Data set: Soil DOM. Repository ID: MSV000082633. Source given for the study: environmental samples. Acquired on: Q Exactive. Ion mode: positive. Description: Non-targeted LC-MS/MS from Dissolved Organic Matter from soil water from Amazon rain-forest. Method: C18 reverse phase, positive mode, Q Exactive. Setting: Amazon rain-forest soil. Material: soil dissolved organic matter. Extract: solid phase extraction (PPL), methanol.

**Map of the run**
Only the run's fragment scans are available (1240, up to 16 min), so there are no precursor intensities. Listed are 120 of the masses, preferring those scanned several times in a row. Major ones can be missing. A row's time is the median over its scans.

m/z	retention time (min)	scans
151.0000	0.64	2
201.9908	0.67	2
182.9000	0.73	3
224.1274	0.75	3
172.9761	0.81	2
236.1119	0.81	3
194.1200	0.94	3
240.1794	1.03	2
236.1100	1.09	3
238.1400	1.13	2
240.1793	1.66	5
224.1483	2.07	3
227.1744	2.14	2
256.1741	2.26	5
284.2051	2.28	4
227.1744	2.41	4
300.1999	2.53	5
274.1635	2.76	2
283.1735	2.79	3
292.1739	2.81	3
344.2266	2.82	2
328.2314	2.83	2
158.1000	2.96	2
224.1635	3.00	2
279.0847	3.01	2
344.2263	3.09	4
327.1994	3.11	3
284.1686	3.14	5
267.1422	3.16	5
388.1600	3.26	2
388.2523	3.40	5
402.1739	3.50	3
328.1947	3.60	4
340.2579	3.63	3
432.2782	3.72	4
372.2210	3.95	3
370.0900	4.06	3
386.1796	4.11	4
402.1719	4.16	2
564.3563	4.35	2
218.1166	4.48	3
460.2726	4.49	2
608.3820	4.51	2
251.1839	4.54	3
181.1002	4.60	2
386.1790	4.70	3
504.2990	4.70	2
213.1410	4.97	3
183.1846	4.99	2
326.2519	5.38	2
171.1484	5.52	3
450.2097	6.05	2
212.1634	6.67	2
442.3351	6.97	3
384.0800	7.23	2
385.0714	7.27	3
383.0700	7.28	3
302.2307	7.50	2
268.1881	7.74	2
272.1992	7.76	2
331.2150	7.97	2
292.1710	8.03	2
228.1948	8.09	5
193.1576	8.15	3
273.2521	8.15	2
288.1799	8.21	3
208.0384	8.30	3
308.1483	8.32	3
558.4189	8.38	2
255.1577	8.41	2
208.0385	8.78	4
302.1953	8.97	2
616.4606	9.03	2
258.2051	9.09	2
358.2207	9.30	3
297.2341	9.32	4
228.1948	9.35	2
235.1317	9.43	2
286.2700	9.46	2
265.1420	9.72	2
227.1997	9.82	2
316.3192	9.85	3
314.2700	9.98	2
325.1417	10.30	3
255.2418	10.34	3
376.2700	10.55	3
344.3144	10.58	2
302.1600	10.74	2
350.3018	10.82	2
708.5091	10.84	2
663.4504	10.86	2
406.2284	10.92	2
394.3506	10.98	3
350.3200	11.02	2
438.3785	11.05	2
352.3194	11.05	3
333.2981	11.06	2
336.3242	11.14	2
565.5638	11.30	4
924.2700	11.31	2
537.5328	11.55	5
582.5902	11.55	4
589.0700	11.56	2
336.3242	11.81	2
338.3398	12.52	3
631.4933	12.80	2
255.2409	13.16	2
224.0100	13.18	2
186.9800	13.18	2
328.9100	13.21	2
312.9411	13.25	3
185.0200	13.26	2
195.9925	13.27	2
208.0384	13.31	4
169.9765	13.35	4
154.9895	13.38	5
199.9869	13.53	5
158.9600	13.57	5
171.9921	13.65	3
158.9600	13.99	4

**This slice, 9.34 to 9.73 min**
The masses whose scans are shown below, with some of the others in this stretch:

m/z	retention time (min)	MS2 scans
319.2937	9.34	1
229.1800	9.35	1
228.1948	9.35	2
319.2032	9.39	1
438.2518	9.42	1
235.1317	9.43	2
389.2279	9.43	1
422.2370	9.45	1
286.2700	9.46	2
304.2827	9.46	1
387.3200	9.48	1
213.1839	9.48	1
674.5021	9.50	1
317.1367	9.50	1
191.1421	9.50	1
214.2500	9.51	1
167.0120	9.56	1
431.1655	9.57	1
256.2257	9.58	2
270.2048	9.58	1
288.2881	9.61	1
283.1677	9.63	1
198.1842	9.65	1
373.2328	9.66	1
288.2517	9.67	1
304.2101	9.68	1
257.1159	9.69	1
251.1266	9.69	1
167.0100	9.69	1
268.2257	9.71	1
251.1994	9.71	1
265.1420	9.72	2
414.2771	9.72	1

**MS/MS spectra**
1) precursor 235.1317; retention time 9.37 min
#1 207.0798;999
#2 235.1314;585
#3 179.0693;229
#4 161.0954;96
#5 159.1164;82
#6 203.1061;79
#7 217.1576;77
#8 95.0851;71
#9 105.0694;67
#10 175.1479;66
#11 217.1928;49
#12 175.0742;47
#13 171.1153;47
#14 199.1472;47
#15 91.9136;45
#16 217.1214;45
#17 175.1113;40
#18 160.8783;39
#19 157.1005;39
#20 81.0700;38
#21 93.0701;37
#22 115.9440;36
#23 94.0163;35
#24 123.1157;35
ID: Composition C14H19O3+; not identified further.

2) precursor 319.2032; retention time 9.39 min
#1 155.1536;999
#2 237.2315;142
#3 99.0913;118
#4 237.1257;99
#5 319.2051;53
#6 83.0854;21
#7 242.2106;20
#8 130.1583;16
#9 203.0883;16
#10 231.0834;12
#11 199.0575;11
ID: Small ions: 155.1536 C9H19N2+, 99.0913 C5H11N2+. Formula candidates: C15H31N2O3S+, score 0.47. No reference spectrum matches.

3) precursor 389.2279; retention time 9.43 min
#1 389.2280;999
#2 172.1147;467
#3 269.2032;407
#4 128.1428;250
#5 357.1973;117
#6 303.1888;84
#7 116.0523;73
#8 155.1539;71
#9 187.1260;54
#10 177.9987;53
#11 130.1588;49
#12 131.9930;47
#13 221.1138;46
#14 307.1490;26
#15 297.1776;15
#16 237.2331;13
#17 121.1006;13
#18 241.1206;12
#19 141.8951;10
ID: Small ions: 155.1539 C9H19N2+, 130.1588 C8H20N+, 128.1428 C8H18N+. No formula scored well. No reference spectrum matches.

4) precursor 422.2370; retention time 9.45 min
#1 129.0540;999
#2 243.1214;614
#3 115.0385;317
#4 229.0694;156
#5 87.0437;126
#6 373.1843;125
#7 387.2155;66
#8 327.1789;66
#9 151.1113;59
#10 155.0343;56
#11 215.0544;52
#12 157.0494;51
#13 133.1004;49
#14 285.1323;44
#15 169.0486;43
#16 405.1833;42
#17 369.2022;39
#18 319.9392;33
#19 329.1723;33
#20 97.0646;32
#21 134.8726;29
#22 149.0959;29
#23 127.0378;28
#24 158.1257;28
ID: Formula candidates: C19H36NO9+, score 0.67. Top candidate: [M+NH4]+ of C19H32O9. Under C19H36NO9+: assigned ions: 373.1843 C18H29O8+, 327.1789 C17H27O6+, 243.1214 C12H19O5+, 229.0694 C10H13O6+, 215.0544 C9H11O6+, 169.0486 C8H9O4+, 157.0494 C7H9O4+, 151.1113 C10H15O+, 133.1004 C10H13+, 129.0540 C6H9O3+, 115.0385 C5H7O3+, 87.0437 C4H7O2+. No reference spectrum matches.

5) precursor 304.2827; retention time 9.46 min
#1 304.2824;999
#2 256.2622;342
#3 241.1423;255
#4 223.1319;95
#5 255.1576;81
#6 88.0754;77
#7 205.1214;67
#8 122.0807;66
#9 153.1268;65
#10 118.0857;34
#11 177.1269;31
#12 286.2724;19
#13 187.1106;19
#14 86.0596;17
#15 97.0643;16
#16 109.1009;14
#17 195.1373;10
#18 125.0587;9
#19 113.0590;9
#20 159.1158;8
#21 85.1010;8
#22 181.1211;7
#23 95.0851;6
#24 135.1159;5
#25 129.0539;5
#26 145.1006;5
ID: Composition C17H38NO3+; not identified further. Estimated probability 0.95.
Chance of each structure for C17H37NO3 [M+H]+: N,N-bis(2-hydroxyethyl)tridecan-1-amine oxide, CCCCCCCCCCCCC[N+]([O-])(CCO)CCO (0.39); none of these (0.61)
Assigned peaks: 86.0596 = C4H8NO+; 88.0754 = C4H10NO+; 97.0643 = C6H9O+; 109.1009 = C8H13+; 118.0857 = C5H12NO2+; 122.0807 = C4H12NO3+; 153.1268 = C10H17O+; 256.2622 = C16H34NO+; 286.2724 = C17H36NO2+; 304.2824 = C17H38NO3+ (precursor)

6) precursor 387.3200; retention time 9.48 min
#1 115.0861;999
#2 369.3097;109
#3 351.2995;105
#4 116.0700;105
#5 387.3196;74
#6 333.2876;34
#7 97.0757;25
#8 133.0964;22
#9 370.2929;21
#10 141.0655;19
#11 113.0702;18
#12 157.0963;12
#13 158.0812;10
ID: Tentatively 3-hydroxyhexadecanoyl ornithine, CCCCCCCCCCCCCC(O)CC(=O)NC(CCCN)C(=O)O or a related isomer (C21H42N2O4, [M+H]+). Estimated probability 0.55. Class: Carboxylic acids and derivatives.
Assigned peaks: 115.0861 = C5H11N2O+; 116.0700 = C5H10NO2+; 351.2995 = C21H39N2O2+; 369.3097 = C21H41N2O3+; 387.3196 = C21H43N2O4+ (precursor)

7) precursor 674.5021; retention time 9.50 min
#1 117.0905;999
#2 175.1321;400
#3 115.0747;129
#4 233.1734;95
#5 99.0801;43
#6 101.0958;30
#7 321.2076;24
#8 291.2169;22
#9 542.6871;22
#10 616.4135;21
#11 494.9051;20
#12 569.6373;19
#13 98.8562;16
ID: [M+NH4]+ of C33H68O12, probably PPG (11), CC(O)COC(C)COC(C)COC(C)COC(C)COC(C)COC(C)COC(C)COC(C)COC(C)COC(C)CO. Estimated probability 0.71. Class: Organooxygen compounds.
Chance of each structure for C33H68O12 [M+NH4]+: PPG (11), CC(O)COC(C)COC(C)COC(C)COC(C)COC(C)COC(C)COC(C)COC(C)COC(C)COC(C)CO (0.71); none of these (0.29)
Assigned peaks: 99.0801 = C6H11O+; 115.0747 = C6H11O2+; 117.0905 = C6H13O2+; 175.1321 = C9H19O3+; 233.1734 = C12H25O4+

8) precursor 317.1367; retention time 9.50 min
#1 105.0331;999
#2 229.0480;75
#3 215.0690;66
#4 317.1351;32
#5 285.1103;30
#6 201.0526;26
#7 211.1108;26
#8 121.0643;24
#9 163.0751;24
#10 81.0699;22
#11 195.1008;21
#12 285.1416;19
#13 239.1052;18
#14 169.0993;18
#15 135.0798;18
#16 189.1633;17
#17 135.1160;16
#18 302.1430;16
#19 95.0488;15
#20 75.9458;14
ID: Composition C18H21O5+; not identified further. Estimated probability 0.96.
Assigned peaks: 105.0331 = C7H5O+; 215.0690 = C13H11O3+; 229.0480 = C13H9O4+; 317.1351 = C18H21O5+ (precursor)

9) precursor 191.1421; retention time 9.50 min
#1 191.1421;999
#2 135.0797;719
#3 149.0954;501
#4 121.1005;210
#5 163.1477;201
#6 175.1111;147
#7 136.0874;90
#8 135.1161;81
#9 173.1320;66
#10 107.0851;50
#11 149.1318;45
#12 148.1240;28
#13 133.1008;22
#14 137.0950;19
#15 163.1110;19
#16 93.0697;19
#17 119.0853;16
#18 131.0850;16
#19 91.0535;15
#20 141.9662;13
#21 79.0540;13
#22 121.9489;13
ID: Composition C13H19O+; not identified further. Estimated probability 0.99.
Assigned peaks: 107.0851 = C8H11+; 121.1005 = C9H13+; 135.0797 = C9H11O+; 135.1161 = C10H15+; 136.0874 = C9H12O+•; 149.0954 = C10H13O+; 149.1318 = C11H17+; 163.1477 = C12H19+; 173.1320 = C13H17+; 175.1111 = C12H15O+; 191.1421 = C13H19O+ (precursor)

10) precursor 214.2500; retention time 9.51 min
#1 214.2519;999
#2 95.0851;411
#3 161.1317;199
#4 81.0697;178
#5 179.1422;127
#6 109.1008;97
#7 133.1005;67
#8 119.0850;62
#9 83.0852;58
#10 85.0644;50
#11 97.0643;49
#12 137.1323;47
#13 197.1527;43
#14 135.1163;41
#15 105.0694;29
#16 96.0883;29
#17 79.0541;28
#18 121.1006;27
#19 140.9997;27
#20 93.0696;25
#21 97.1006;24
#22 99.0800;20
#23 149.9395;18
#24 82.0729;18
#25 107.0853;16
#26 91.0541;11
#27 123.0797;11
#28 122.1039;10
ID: No formula scored well. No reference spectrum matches.

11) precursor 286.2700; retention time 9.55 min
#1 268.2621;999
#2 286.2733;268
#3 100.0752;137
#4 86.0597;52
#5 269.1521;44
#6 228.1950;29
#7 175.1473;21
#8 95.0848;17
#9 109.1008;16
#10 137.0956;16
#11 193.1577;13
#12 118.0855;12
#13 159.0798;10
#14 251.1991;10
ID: C17H36NO2+; most likely C17H35NO2 as [M+H]+. No structure assigned. Estimated probability 0.73.
Assigned peaks: 86.0597 = C4H8NO+; 100.0752 = C5H10NO+; 268.2621 = C17H34NO+; 286.2733 = C17H36NO2+ (precursor)

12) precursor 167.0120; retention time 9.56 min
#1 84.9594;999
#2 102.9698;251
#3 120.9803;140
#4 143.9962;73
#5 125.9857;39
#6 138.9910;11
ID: Reads as inorganic or metal-containing ion. Estimated probability 0.80.

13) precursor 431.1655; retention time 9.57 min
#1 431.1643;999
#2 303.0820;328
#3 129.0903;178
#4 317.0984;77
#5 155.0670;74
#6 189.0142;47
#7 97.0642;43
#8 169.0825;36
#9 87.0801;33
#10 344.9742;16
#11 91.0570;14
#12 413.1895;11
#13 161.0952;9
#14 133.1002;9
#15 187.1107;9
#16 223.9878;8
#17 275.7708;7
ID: C21H28NaO8+; most likely C21H28O8 as [M+Na]+. No structure assigned. Estimated probability 0.99. Class: Carboxylic acids and derivatives.
Assigned peaks: 87.0801 = C5H11O+; 97.0642 = C6H9O+; 129.0903 = C7H13O2+; 155.0670 = C6H12NaO3+; 169.0825 = C7H14NaO3+; 189.0142 = C8H6NaO4+; 303.0820 = C14H16NaO6+; 317.0984 = C15H18NaO6+; 431.1643 = C21H28NaO8+ (precursor)

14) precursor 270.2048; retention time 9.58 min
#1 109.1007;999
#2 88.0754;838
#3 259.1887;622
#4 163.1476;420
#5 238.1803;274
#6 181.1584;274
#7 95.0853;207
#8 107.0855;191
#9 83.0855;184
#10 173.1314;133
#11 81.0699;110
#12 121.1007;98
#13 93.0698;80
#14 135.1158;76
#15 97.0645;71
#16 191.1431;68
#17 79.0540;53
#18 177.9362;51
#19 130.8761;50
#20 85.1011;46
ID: Ion formula probably C15H28NO3+. Estimated probability 0.81.
Assigned peaks: 79.0540 = C6H7+; 81.0699 = C6H9+; 83.0855 = C6H11+; 85.1011 = C6H13+; 88.0754 = C4H10NO+; 93.0698 = C7H9+; 95.0853 = C7H11+; 97.0645 = C6H9O+; 107.0855 = C8H11+; 109.1007 = C8H13+; 121.1007 = C9H13+; 135.1158 = C10H15+; 163.1476 = C12H19+; 173.1314 = C13H17+; 181.1584 = C12H21O+; 191.1431 = C13H19O+

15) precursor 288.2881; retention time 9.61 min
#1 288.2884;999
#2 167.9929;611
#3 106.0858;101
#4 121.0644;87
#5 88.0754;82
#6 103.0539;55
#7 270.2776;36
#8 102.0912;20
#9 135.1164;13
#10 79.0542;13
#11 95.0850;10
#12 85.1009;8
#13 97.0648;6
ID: Composition C17H38NO2+; not identified further.

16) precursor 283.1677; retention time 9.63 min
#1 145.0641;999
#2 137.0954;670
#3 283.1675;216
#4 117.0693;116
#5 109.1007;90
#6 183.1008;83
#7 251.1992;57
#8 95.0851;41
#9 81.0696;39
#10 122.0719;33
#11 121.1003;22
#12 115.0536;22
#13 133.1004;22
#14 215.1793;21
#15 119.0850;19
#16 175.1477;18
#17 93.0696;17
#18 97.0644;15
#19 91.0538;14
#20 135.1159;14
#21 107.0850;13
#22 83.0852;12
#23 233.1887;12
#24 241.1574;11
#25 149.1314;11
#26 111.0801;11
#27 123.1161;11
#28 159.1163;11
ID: C19H23O2+; most likely C19H22O2 as [M+H]+. No structure assigned. Estimated probability 0.90.
Assigned peaks: 95.0851 = C7H11+; 109.1007 = C8H13+; 117.0693 = C9H9+; 137.0954 = C9H13O+; 145.0641 = C10H9O+; 283.1675 = C19H23O2+ (precursor)

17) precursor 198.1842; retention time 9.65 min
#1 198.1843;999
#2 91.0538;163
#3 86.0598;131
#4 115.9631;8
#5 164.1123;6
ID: Tentatively the lipid FA 11:1 amide of methylamine (C12H23NO, [M+H]+). Estimated probability 0.52.
Assigned peaks: 86.0598 = C4H8NO+; 91.0538 = C7H7+; 198.1843 = C12H24NO+ (precursor)

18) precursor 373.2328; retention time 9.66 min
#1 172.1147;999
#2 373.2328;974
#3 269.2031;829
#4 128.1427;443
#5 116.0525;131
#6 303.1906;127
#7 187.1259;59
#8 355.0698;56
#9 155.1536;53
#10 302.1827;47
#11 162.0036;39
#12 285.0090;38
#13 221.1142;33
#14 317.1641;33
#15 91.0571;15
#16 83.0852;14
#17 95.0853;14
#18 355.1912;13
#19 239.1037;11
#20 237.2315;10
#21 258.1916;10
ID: Ion formula probably C21H34NaO4+. This ion alone may not settle the call. Some main peaks are unassigned, so the spectrum may be mixed.

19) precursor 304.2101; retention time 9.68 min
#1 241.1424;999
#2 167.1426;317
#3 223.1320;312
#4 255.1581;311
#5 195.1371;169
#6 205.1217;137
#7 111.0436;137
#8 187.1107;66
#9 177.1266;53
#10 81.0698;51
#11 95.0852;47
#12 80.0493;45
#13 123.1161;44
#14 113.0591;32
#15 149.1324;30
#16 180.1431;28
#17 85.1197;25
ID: Composition C15H30NO5+; not identified further. Estimated probability 1.00.
Assigned peaks: 81.0698 = C6H9+; 95.0852 = C7H11+; 111.0436 = C6H7O2+; 123.1161 = C9H15+; 167.1426 = C11H19O+; 177.1266 = C12H17O+; 187.1107 = C13H15O+; 195.1371 = C12H19O2+; 205.1217 = C13H17O2+; 223.1320 = C13H19O3+; 241.1424 = C13H21O4+; 255.1581 = C14H23O4+

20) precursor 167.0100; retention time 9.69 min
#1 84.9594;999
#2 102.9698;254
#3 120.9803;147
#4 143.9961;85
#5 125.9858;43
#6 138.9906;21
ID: Likely calcium adduct ion: CaC3H8N2O2Na+. Estimated probability 0.86.

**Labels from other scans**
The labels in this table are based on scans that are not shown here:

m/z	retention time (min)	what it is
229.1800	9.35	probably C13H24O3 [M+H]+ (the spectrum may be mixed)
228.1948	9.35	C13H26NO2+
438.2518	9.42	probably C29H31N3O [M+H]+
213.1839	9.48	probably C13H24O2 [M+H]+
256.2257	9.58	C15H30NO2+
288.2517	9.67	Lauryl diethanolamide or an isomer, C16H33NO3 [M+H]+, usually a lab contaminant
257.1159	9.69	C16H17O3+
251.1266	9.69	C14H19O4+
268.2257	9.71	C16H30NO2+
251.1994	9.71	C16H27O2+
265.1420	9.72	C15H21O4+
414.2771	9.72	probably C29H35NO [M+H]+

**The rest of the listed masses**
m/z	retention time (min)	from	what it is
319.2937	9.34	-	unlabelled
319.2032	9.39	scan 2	unlabelled
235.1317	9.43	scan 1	probably C14H19O3+
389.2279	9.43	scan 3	unlabelled
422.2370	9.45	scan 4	unlabelled
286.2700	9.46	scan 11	probably C17H35NO2 [M+H]+
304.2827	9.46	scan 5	C17H38NO3+
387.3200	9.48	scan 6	tentatively 3-hydroxyhexadecanoyl ornithine or an isomer, C21H42N2O4 [M+H]+
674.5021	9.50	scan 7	likely PPG (11), C33H68O12 [M+NH4]+, usually a lab contaminant
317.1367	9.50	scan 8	C18H21O5+
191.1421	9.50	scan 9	C13H19O+
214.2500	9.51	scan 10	unlabelled
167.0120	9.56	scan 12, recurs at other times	probably an inorganic or metal-containing ion (perhaps background, or a peak's tail)
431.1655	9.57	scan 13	probably C21H28O8 [M+Na]+
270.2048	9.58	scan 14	tentatively C15H28NO3+
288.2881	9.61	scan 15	probably C17H38NO2+
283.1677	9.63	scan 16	probably C19H22O2 [M+H]+
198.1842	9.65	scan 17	tentatively FA 11:1 amide of methylamine, C12H23NO [M+H]+
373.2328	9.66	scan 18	tentatively C21H34NaO4+ (the spectrum may be mixed)
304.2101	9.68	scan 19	C15H30NO5+
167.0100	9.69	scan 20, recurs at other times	probably a calcium adduct ion (perhaps background, or a peak's tail)